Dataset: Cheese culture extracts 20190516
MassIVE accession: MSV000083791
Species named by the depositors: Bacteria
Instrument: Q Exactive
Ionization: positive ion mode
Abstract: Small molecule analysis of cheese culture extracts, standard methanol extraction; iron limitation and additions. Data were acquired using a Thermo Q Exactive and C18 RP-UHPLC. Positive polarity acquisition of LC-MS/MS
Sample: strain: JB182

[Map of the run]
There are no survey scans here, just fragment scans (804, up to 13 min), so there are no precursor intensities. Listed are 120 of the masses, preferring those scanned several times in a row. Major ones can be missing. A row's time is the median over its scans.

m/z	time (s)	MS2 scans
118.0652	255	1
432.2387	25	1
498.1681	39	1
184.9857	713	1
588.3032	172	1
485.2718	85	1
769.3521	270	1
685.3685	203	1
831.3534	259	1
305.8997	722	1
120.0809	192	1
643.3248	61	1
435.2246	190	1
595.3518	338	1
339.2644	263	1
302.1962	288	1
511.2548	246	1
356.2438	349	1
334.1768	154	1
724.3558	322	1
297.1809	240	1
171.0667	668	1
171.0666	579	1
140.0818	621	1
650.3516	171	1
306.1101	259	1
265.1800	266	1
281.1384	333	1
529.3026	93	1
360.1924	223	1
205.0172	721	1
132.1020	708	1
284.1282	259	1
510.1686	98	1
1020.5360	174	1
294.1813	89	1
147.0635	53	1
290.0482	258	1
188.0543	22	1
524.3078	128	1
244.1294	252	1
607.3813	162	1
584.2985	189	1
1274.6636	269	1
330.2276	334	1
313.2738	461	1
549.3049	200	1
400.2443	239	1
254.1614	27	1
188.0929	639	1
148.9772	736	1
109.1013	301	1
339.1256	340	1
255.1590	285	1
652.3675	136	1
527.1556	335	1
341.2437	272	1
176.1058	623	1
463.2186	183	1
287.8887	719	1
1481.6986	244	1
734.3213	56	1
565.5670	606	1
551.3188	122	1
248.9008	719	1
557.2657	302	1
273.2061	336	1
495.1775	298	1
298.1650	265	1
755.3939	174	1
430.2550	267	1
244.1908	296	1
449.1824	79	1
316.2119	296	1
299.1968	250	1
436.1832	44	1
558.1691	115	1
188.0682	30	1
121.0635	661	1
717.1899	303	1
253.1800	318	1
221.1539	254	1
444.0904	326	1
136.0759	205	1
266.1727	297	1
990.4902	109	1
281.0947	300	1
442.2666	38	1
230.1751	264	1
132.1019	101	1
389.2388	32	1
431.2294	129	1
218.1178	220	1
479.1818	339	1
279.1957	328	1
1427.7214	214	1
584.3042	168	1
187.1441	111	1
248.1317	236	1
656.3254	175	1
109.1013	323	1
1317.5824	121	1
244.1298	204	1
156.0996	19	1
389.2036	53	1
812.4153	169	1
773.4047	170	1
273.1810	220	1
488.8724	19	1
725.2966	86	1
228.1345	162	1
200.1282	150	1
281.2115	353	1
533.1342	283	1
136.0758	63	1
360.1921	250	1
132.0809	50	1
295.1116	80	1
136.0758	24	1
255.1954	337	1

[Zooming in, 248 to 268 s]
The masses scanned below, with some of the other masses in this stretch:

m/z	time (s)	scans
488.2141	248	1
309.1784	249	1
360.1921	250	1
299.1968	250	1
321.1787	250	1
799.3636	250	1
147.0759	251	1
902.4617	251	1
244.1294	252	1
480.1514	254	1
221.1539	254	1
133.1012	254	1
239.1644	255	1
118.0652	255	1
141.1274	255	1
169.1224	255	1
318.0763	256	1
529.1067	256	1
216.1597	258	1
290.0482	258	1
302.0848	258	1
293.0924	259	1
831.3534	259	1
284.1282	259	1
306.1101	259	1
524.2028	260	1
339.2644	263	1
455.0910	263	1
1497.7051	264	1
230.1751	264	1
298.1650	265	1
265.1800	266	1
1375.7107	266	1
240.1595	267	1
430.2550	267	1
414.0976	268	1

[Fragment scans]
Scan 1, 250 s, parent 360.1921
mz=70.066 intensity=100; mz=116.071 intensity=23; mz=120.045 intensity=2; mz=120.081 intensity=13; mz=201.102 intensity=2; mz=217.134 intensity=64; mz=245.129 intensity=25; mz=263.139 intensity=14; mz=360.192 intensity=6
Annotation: Ion formula C19H26N3O4+; adduct and structure open. Likely class: Polypeptides.
Fragment ions:
  70.066 C4H8N+
  116.071 C5H10NO2+
  120.081 C8H10N+
  217.134 C13H17N2O+ (C6H9NO3 lost)
  245.129 C14H17N2O2+ (C5H9NO2 lost)
  263.139 C14H19N2O3+ (C5H7NO lost)
  360.192 C19H26N3O4+ precursor

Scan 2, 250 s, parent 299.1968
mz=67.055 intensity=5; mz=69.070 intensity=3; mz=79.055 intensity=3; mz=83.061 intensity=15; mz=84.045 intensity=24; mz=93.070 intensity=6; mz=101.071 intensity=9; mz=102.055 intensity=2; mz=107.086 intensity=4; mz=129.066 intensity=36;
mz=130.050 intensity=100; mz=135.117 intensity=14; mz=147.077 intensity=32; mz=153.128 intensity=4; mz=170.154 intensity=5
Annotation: Ion formula C15H27N2O4+; adduct and structure open. Likely class: Carboxylic acids and derivatives.
Fragment ions:
  67.055 C5H7+
  83.061 C4H7N2+
  84.045 C4H6NO+
  93.070 C7H9+
  101.071 C4H9N2O+ (C11H18O3 lost)
  107.086 C8H11+ (C7H16N2O4 lost)
  129.066 C5H9N2O2+ (C10H18O2 lost)
  130.050 C5H8NO3+ (C10H19NO lost)
  135.117 C10H15+ (C5H12N2O4 lost)
  147.077 C5H11N2O3+ (C10H16O lost)
  153.128 C10H17O+ (C5H10N2O3 lost)
  170.154 C10H20NO+ (C5H7NO3 lost)

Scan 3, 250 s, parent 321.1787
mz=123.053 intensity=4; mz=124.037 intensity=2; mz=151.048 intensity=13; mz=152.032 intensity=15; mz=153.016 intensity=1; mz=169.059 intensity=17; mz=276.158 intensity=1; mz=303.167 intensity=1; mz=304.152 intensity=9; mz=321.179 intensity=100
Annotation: Likely formula C15H26N2O4 ([M+Na]+, ion C15H26N2NaO4+). Likely class: Carboxylic acids and derivatives.
Fragment ions:
  123.053 C4H8N2NaO+ (C11H18O3 lost)
  124.037 C4H7NNaO2+ (C11H19NO2 lost)
  151.048 C5H8N2NaO2+ (C10H18O2 lost)
  152.032 C5H7NNaO3+ (C10H19NO lost)
  169.059 C5H10N2NaO3+ (C10H16O lost)
  276.158 C14H23NNaO3+ (CH3NO lost)
  304.152 C15H23NNaO4+ (NH3 lost)
  321.179 C15H26N2NaO4+ precursor

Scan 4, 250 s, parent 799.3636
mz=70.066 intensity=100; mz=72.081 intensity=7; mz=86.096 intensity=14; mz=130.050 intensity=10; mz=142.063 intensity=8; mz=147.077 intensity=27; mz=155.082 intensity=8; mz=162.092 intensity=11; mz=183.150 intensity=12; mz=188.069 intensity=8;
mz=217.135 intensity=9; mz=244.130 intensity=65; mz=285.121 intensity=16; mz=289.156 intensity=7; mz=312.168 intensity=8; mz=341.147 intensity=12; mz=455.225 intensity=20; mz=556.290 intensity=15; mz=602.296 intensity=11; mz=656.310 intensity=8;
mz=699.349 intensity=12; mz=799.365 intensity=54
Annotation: By mass alone: 155.082 C7H11N2O2+, 147.077 C5H11N2O3+, 130.050 C5H8NO3+, 86.096 C5H12N+, 72.081 C4H10N+, 70.066 C4H8N+.

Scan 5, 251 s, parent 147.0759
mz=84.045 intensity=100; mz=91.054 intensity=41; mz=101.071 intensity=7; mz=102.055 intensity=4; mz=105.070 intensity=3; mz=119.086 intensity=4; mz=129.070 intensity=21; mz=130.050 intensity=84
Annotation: Neutral losses: NH3 to 130.050. By mass alone: 130.050 C5H8NO3+, 101.071 C4H9N2O+, 84.045 C4H6NO+.

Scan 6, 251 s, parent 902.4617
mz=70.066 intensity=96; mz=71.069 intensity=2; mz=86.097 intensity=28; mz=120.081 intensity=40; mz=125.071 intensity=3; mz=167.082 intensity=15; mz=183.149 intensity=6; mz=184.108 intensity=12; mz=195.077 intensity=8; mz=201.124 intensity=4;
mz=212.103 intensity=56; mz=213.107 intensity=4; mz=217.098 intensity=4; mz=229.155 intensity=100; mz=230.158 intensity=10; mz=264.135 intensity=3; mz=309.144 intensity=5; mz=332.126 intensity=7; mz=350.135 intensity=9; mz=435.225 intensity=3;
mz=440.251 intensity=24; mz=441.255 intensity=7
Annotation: Tentatively CCC(C)C(NC(=O)C1CCCN1C(=O)C(CC(N)=O)NC(=O)C1CCCN1C(=O)C(NC(=O)C(CC(=O)O)NC(=O)C(CO)NC(=O)C(N)Cc1ccccc1)C(C)CC)C(=O)O or a related isomer (C42H63N9O13, [M+H]+). Likely class: Peptidomimetics.
Fragment ions:
  70.066 C4H8N+
  86.097 C5H12N+
  120.081 C8H10N+
  167.082 C8H11N2O2+
  183.149 C10H19N2O+
  184.108 C8H14N3O2+
  195.077 C9H11N2O3+
  201.124 C9H17N2O3+
  212.103 C9H14N3O3+
  217.098 C12H13N2O2+
  229.155 C11H21N2O3+
  309.144 C15H21N2O5+
  332.126 C17H14N7O+
  350.135 C16H20N3O6+
Candidates for C42H63N9O13 [M+H]+, with the chance of each:
  28% CCC(C)C(NC(=O)C1CCCN1C(=O)C(CC(N)=O)NC(=O)C1CCCN1C(=O)C(NC(=O)C(CC(=O)O)NC(=O)C(CO)NC(=O)C(N)Cc1ccccc1)C(C)CC)C(=O)O
  3% CCC(C)C(NC(=O)C(CC(=O)O)NC(=O)C(CO)NC(=O)C(N)Cc1ccccc1)C(=O)N1CCCC1C(=O)NC(CC(N)=O)C(=O)N1CCCC1C(=O)NC(CC(C)C)C(=O)O (in silico)
  69% other

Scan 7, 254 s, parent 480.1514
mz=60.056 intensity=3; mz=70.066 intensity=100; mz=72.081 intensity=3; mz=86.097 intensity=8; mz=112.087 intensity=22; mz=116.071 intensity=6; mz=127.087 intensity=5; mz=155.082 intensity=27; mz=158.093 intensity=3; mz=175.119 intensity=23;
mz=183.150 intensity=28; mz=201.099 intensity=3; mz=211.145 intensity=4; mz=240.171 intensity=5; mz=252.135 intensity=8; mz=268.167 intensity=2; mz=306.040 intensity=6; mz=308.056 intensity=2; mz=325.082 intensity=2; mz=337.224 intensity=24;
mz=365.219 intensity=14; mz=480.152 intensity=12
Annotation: By mass alone: 155.082 C7H11N2O2+, 127.087 C6H11N2O+, 116.071 C5H10NO2+, 112.087 C5H10N3+, 86.097 C5H12N+, 70.066 C4H8N+. Candidate ion formulas, none certain: C23H22N5O7+ 0.14.

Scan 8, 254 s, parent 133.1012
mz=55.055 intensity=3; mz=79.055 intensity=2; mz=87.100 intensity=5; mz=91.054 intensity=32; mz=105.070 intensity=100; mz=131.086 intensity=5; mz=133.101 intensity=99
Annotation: Ion formula C10H13+; adduct and structure open.
Fragment ions:
  91.054 C7H7+ (C3H6 lost)
  105.070 C8H9+ (C2H4 lost)
  133.101 C10H13+ precursor

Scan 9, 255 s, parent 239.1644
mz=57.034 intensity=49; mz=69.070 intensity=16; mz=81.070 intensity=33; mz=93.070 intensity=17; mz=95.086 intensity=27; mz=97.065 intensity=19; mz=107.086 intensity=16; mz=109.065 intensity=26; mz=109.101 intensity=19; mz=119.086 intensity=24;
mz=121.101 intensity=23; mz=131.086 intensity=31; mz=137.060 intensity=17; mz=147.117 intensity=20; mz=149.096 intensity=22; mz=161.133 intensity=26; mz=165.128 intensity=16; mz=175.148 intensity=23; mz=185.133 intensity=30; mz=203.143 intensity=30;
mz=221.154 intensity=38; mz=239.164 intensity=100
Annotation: Level 3: related to the [M+H]+ ion of 1-methyl-4-(6-methylhept-5-en-2-yl)-2,3-dioxabicyclo[2.2.2]oct-5-ene, CC(C)=CCCC(C)C12C=CC(C)(CC1)OO2, with +O -CH2 (+1.9793 Da). Likely C14H22O3, observed as [M+H]+. The link is tentative.
Fragment ions:
  57.034 C3H5O+ (C11H18O2 lost)
  69.070 C5H9+ (C9H14O3 lost)
  81.070 C6H9+ (C8H14O3 lost)
  93.070 C7H9+ (C7H14O3 lost)
  95.086 C7H11+ (C7H12O3 lost)
  97.065 C6H9O+ (C8H14O2 lost)
  107.086 C8H11+ (C6H12O3 lost)
  109.065 C7H9O+ (C7H14O2 lost)
  109.101 C8H13+ (C6H10O3 lost)
  119.086 C9H11+ (C5H12O3 lost)
  121.101 C9H13+ (C5H10O3 lost)
  131.086 C10H11+
  137.060 C8H9O2+ (C6H14O lost)
  147.117 C11H15+ (C3H8O3 lost)
  149.096 C10H13O+ (C4H10O2 lost)
  161.133 C12H17+ (C2H6O3 lost)
  175.148 C13H19+ (CH2O2 + H2O lost)
  203.143 C14H19O+ (2 H2O lost)
  221.154 C14H21O2+ (H2O lost)
  239.164 C14H23O3+ precursor

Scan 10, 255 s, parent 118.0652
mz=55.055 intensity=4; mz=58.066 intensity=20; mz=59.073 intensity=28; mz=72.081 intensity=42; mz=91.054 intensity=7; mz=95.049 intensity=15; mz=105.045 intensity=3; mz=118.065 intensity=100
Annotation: Ion formula C8H8N+; adduct and structure open.

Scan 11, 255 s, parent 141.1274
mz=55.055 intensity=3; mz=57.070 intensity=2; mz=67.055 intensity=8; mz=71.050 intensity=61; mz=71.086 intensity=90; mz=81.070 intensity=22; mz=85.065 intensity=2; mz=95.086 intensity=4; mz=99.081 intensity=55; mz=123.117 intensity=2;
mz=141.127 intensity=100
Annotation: Ion formula C9H17O+; adduct and structure open. Possibly formed in the source.
Fragment ions:
  67.055 C5H7+ (C4H10O lost)
  71.050 C4H7O+ (C5H10 lost)
  71.086 C5H11+ (C4H6O lost)
  81.070 C6H9+ (C3H8O lost)
  95.086 C7H11+ (C2H6O lost)
  99.081 C6H11O+ (C3H6 lost)
  141.127 C9H17O+ precursor

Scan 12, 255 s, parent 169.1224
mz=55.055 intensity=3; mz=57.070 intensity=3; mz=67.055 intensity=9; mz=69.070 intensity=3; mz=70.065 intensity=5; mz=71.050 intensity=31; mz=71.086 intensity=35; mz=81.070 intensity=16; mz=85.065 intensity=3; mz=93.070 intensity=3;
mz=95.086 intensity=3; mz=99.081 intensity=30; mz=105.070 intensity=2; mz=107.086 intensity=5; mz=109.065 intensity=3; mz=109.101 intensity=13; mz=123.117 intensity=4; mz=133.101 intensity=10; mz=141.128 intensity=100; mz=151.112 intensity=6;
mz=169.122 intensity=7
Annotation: Ion formula C10H17O2+; adduct and structure open.
Fragment ions:
  67.055 C5H7+ (C5H10O2 lost)
  71.050 C4H7O+ (C6H10O lost)
  71.086 C5H11+ (C5H6O2 lost)
  81.070 C6H9+ (C4H8O2 lost)
  99.081 C6H11O+ (C4H6O lost)
  107.086 C8H11+ (C2H6O2 lost)
  109.101 C8H13+ (C2H4O2 lost)
  123.117 C9H15+ (CH2O2 lost)
  133.101 C10H13+ (2 H2O lost)
  141.128 C9H17O+ (CO lost)
  151.112 C10H15O+ (H2O lost)
  169.122 C10H17O2+ precursor

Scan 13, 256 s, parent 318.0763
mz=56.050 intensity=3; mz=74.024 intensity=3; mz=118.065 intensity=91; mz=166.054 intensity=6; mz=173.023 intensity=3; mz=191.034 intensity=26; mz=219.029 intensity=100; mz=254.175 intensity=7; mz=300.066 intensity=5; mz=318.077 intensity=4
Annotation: Candidate ion formulas, none certain: C11H16N3O6S+ 0.51. Top candidate: [M+H]+ of C11H15N3O6S. Under C11H16N3O6S+: assigned ions: 300.066 C11H14N3O5S+, 191.034 C10H7O4+, 166.054 C5H12NO3S+, 118.065 C8H8N+.

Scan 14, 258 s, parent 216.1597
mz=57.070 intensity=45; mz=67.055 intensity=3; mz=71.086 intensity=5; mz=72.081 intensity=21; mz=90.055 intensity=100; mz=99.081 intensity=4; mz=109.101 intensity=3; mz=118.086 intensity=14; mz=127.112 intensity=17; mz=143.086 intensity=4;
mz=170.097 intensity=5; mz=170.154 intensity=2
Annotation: Likely formula C11H21NO3 ([M+H]+, ion C11H22NO3+). Likely class: Carboxylic acids and derivatives.
Fragment ions:
  57.070 C4H9+ (C7H13NO3 lost)
  71.086 C5H11+ (C6H11NO3 lost)
  72.081 C4H10N+ (C7H12O3 lost)
  90.055 C3H8NO2+ (C8H14O lost)
  99.081 C6H11O+ (C5H11NO2 lost)
  118.086 C5H12NO2+ (C6H10O lost)
  127.112 C8H15O+ (C3H7NO2 lost)

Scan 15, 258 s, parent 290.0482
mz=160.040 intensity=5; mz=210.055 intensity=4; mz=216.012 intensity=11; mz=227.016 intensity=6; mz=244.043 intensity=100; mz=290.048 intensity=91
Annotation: Likely formula C14H11NO4S ([M+H]+, ion C14H12NO4S+).
Fragment ions:
  160.040 C9H6NO2+ (C5H6O2S lost)
  210.055 C13H8NO2+ (CH4O2S lost)
  216.012 C11H6NO2S+ (C3H6O2 lost)
  227.016 C13H7O2S+ (CH5NO2 lost)
  244.043 C13H10NO2S+ (CH2O2 lost)
  290.048 C14H12NO4S+ precursor

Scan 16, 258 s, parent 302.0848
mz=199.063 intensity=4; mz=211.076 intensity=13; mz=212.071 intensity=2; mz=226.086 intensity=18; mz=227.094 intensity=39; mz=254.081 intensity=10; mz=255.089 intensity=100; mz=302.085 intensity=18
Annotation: Ion C16H16NO3S+; neutral C16H15NO3S, RDBE 10; structure open.
Fragment ions:
  211.076 C14H11O2+ (C2H5NOS lost)
  226.086 C14H12NO2+ (C2H4OS lost)
  227.094 C14H13NO2+•
  254.081 C15H12NO3+ (CH4S lost)
  255.089 C15H13NO3+•
  302.085 C16H16NO3S+ precursor

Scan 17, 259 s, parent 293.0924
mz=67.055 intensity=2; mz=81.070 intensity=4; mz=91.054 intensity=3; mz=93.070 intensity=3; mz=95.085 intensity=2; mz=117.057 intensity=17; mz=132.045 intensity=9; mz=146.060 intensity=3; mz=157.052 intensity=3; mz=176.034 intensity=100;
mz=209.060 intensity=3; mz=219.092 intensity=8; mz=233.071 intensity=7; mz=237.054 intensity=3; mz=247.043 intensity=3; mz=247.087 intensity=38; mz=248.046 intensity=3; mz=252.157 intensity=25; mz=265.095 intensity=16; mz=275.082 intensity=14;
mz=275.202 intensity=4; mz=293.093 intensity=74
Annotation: Likely formula C17H12N2O3 ([M+H]+, ion C17H13N2O3+).
Fragment ions:
  117.057 C8H7N+•
  132.045 C8H6NO+ (C9H7NO2 lost)
  176.034 C9H6NO3+ (C8H7N lost)
  219.092 C15H11N2+ (C2H2O3 lost)
  233.071 C15H9N2O+ (C2H4O2 lost)
  247.087 C16H11N2O+ (CH2O2 lost)
  275.082 C17H11N2O2+ (H2O lost)
  293.093 C17H13N2O3+ precursor

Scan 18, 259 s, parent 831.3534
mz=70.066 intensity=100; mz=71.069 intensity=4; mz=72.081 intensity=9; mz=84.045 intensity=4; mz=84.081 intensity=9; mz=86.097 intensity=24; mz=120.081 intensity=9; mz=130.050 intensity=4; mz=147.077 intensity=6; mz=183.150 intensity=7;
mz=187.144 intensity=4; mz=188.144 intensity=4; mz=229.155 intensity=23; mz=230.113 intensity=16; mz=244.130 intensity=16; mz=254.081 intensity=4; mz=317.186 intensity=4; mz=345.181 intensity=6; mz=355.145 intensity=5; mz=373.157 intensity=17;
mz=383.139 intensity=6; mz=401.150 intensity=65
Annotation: By mass alone: 147.077 C5H11N2O3+, 120.081 C8H10N+, 86.097 C5H12N+, 84.081 C5H10N+, 72.081 C4H10N+, 70.066 C4H8N+.

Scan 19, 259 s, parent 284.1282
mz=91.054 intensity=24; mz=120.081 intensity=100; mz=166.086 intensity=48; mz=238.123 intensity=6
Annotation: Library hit: O=C(Cc1ccccc1)NC(Cc1ccccc1)C(=O)O; C17H17NO3; [M+H]+. Belongs to Carboxylic acids and derivatives.
Fragment ions:
  91.054 C7H7+ benzyl/tropylium
  120.081 C8H10N+ phenylalanine immonium
  166.086 C9H12NO2+ from *NC(Cc1ccccc1)C(=O)O
  238.123 C16H16NO+ (CH2O2 lost)

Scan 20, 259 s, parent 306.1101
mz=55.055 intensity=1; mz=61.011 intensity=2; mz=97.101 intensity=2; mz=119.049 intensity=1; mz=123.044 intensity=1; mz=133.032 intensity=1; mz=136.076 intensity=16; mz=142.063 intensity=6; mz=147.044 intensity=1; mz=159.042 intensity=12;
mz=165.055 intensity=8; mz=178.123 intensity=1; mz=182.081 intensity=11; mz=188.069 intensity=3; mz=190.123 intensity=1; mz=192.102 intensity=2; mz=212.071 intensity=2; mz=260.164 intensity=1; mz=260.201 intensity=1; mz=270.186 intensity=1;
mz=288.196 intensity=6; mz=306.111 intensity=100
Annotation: Elutes with scan 19, and together they fit one molecule, C17H17NO3, as [M+H]+ there and [M+Na]+ here. [M+Na]+ of C17H17NO3, probably O=C(Cc1ccccc1)NC(Cc1ccccc1)C(=O)O. Likely class: Carboxylic acids and derivatives. This ion alone may not settle the call.
Fragment ions:
  55.055 C4H7+
  97.101 C7H13+
  119.049 C8H7O+ from *C(=O)Cc1ccccc1
  123.044 C7H7O2+ (C10H10NNaO lost)
  136.076 C8H10NO+ from *NC(=O)Cc1ccccc1
  142.063 C8H9NNa+ (C9H8O3 lost)
  147.044 C9H7O2+ (C8H10NNaO lost)
  159.042 C8H8NaO2+ (C9H9NO lost)
  165.055 C9H9O3+ (C8H8NNa lost)
  182.081 C9H12NO3+ (C8H5Na lost)
  188.069 C9H11NNaO2+ (C8H6O lost)
  192.102 C11H14NO2+ (C6H3NaO lost)
  212.071 C13H10NO2+ (C4H7NaO lost)
  306.111 C17H17NNaO3+ precursor

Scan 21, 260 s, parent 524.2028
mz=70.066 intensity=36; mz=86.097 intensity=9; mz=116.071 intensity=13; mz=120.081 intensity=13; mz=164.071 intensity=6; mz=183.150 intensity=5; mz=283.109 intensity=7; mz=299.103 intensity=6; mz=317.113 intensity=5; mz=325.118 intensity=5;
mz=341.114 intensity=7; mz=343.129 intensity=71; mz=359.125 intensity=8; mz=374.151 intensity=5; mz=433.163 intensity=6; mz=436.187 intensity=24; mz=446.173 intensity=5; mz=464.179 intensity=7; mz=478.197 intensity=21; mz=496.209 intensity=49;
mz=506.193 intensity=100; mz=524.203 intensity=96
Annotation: Likely formula C27H29N3O8 ([M+H]+, ion C27H30N3O8+).
Fragment ions:
  70.066 C4H8N+
  86.097 C5H12N+
  116.071 C5H10NO2+
  120.081 C8H10N+
  164.071 C9H10NO2+
  183.150 C10H19N2O+
  283.109 C16H15N2O3+
  299.103 C16H15N2O4+
  317.113 C16H17N2O5+
  325.118 C18H17N2O4+ (C9H13NO4 lost)
  341.114 C18H17N2O5+ (C9H13NO3 lost)
  343.129 C18H19N2O5+ (C9H11NO3 lost)
  359.125 C18H19N2O6+ (C9H11NO2 lost)
  436.187 C24H26N3O5+ (C3H4O3 lost)
  478.197 C26H28N3O6+ (CH2O2 lost)
  496.209 C26H30N3O7+ (CO lost)
  506.193 C27H28N3O7+ (H2O lost)
  524.203 C27H30N3O8+ precursor

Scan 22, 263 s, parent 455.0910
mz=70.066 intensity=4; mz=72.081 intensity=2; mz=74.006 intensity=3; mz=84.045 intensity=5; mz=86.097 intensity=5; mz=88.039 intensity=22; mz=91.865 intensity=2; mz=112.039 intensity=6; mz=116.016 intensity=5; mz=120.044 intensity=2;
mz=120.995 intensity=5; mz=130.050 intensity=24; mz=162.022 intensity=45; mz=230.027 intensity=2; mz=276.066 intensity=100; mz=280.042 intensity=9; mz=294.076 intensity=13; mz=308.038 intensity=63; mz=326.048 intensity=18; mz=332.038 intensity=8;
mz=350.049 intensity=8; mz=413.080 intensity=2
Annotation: Neutral losses: C5H7NO3 to 326.048. Candidate ion formulas, none certain: C22H19N2O7S+ 0.66. Top candidate: [M+H]+ of C22H18N2O7S. Under C22H19N2O7S+: assigned ions: 350.049 C19H12NO4S+, 332.038 C19H10NO3S+, 326.048 C17H12NO4S+, 308.038 C17H10NO3S+, 294.076 C17H12NO4+, 280.042 C16H10NO2S+, 276.066 C17H10NO3+, 162.022 C5H8NO3S+, 130.050 C5H8NO3+, 120.995 C3H5O3S+, 116.016 C4H6NOS+, 112.039 C5H6NO2+, 88.039 C3H6NO2+, 84.045 C4H6NO+.

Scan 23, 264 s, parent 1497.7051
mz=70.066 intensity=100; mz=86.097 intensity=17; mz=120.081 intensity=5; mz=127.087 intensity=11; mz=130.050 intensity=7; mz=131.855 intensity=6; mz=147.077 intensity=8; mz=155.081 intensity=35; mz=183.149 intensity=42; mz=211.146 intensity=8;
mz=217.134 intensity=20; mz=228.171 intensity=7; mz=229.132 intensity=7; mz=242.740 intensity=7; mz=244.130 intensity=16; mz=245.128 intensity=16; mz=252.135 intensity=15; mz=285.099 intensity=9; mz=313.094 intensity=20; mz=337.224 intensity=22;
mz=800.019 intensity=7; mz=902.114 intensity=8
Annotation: By mass alone: 155.081 C7H11N2O2+, 147.077 C5H11N2O3+, 130.050 C5H8NO3+, 127.087 C6H11N2O+, 120.081 C8H10N+, 86.097 C5H12N+, 70.066 C4H8N+.

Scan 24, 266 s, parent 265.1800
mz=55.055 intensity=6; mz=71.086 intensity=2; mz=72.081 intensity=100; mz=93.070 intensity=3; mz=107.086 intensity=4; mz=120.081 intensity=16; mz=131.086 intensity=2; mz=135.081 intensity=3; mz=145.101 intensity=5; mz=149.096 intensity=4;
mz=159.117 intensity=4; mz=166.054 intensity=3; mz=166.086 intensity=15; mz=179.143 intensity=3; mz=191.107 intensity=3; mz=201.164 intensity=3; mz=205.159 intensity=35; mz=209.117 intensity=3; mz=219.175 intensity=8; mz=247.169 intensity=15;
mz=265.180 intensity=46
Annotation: Neutral losses: H2O to 247.169, C2H4O2 to 205.159. By mass alone: 145.101 C11H13+, 72.081 C4H10N+, 55.055 C4H7+.

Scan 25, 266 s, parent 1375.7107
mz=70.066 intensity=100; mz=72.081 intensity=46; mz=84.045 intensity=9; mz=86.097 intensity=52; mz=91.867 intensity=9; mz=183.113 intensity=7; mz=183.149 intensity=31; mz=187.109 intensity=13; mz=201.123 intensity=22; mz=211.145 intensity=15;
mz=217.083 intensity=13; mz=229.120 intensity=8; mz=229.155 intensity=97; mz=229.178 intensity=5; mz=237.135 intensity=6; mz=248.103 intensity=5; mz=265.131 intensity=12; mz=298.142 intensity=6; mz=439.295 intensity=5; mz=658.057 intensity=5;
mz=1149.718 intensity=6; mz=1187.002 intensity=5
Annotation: By mass alone: 86.097 C5H12N+, 84.045 C4H6NO+, 72.081 C4H10N+, 70.066 C4H8N+.

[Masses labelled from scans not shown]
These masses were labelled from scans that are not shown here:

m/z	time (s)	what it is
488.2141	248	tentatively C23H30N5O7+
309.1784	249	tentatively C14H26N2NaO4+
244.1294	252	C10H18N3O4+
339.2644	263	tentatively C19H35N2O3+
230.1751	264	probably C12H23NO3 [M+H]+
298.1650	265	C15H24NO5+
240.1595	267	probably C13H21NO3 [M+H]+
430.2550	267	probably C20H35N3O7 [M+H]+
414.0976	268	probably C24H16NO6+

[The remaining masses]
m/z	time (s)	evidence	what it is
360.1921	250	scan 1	C19H26N3O4+
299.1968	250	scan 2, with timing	probably [M+H]+ of the molecule that gives 321.1787 (C15H26N2O4)
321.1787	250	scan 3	probably C15H26N2O4 [M+Na]+
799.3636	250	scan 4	unassigned
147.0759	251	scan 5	unassigned
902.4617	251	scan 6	tentatively CCC(C)C(NC(=O)C1CCCN1C(=O)C(CC(N)=O)NC(=O)C1CCCN1C(=O)C(NC(=O)C(CC(=O)O)NC(=O)C(CO)NC(=O)C(N)Cc1ccccc1)C(C)CC)C(=O)O or an isomer, C42H63N9O13 [M+H]+
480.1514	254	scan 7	unassigned
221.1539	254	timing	probably [M+H-H2O]+ of the molecule that gives 239.1644 (C14H22O3)
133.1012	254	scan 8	C10H13+
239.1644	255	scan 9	probably C14H22O3 [M+H]+
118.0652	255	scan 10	probably C8H8N+
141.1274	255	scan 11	C9H17O+
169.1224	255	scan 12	C10H17O2+
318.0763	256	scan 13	unassigned
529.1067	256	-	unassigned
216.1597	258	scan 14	probably C11H21NO3 [M+H]+
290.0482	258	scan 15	probably C14H11NO4S [M+H]+
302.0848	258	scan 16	C16H16NO3S+
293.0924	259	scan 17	probably C17H12N2O3 [M+H]+
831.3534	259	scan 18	unassigned
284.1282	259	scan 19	putatively O=C(Cc1ccccc1)NC(Cc1ccccc1)C(=O)O, C17H17NO3 [M+H]+
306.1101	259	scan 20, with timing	probably [M+Na]+ of the molecule that gives 284.1282 (putatively O=C(Cc1ccccc1)NC(Cc1ccccc1)C(=O)O)
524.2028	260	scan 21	probably C27H29N3O8 [M+H]+
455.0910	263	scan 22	unassigned
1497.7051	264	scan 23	unassigned
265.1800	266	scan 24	unassigned
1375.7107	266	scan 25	unassigned

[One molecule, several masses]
- At 250 s, 2 masses probably come from one molecule, C15H26N2O4: 321.1787 [M+Na]+ and 299.1968 [M+H]+.
- At 255 s, 2 masses probably come from one molecule, C14H22O3: 239.1644 [M+H]+ and 221.1539 [M+H-H2O]+.
- At 259 s, 2 masses probably come from one molecule, putatively O=C(Cc1ccccc1)NC(Cc1ccccc1)C(=O)O (C17H17NO3): 284.1282 [M+H]+ and 306.1101 [M+Na]+.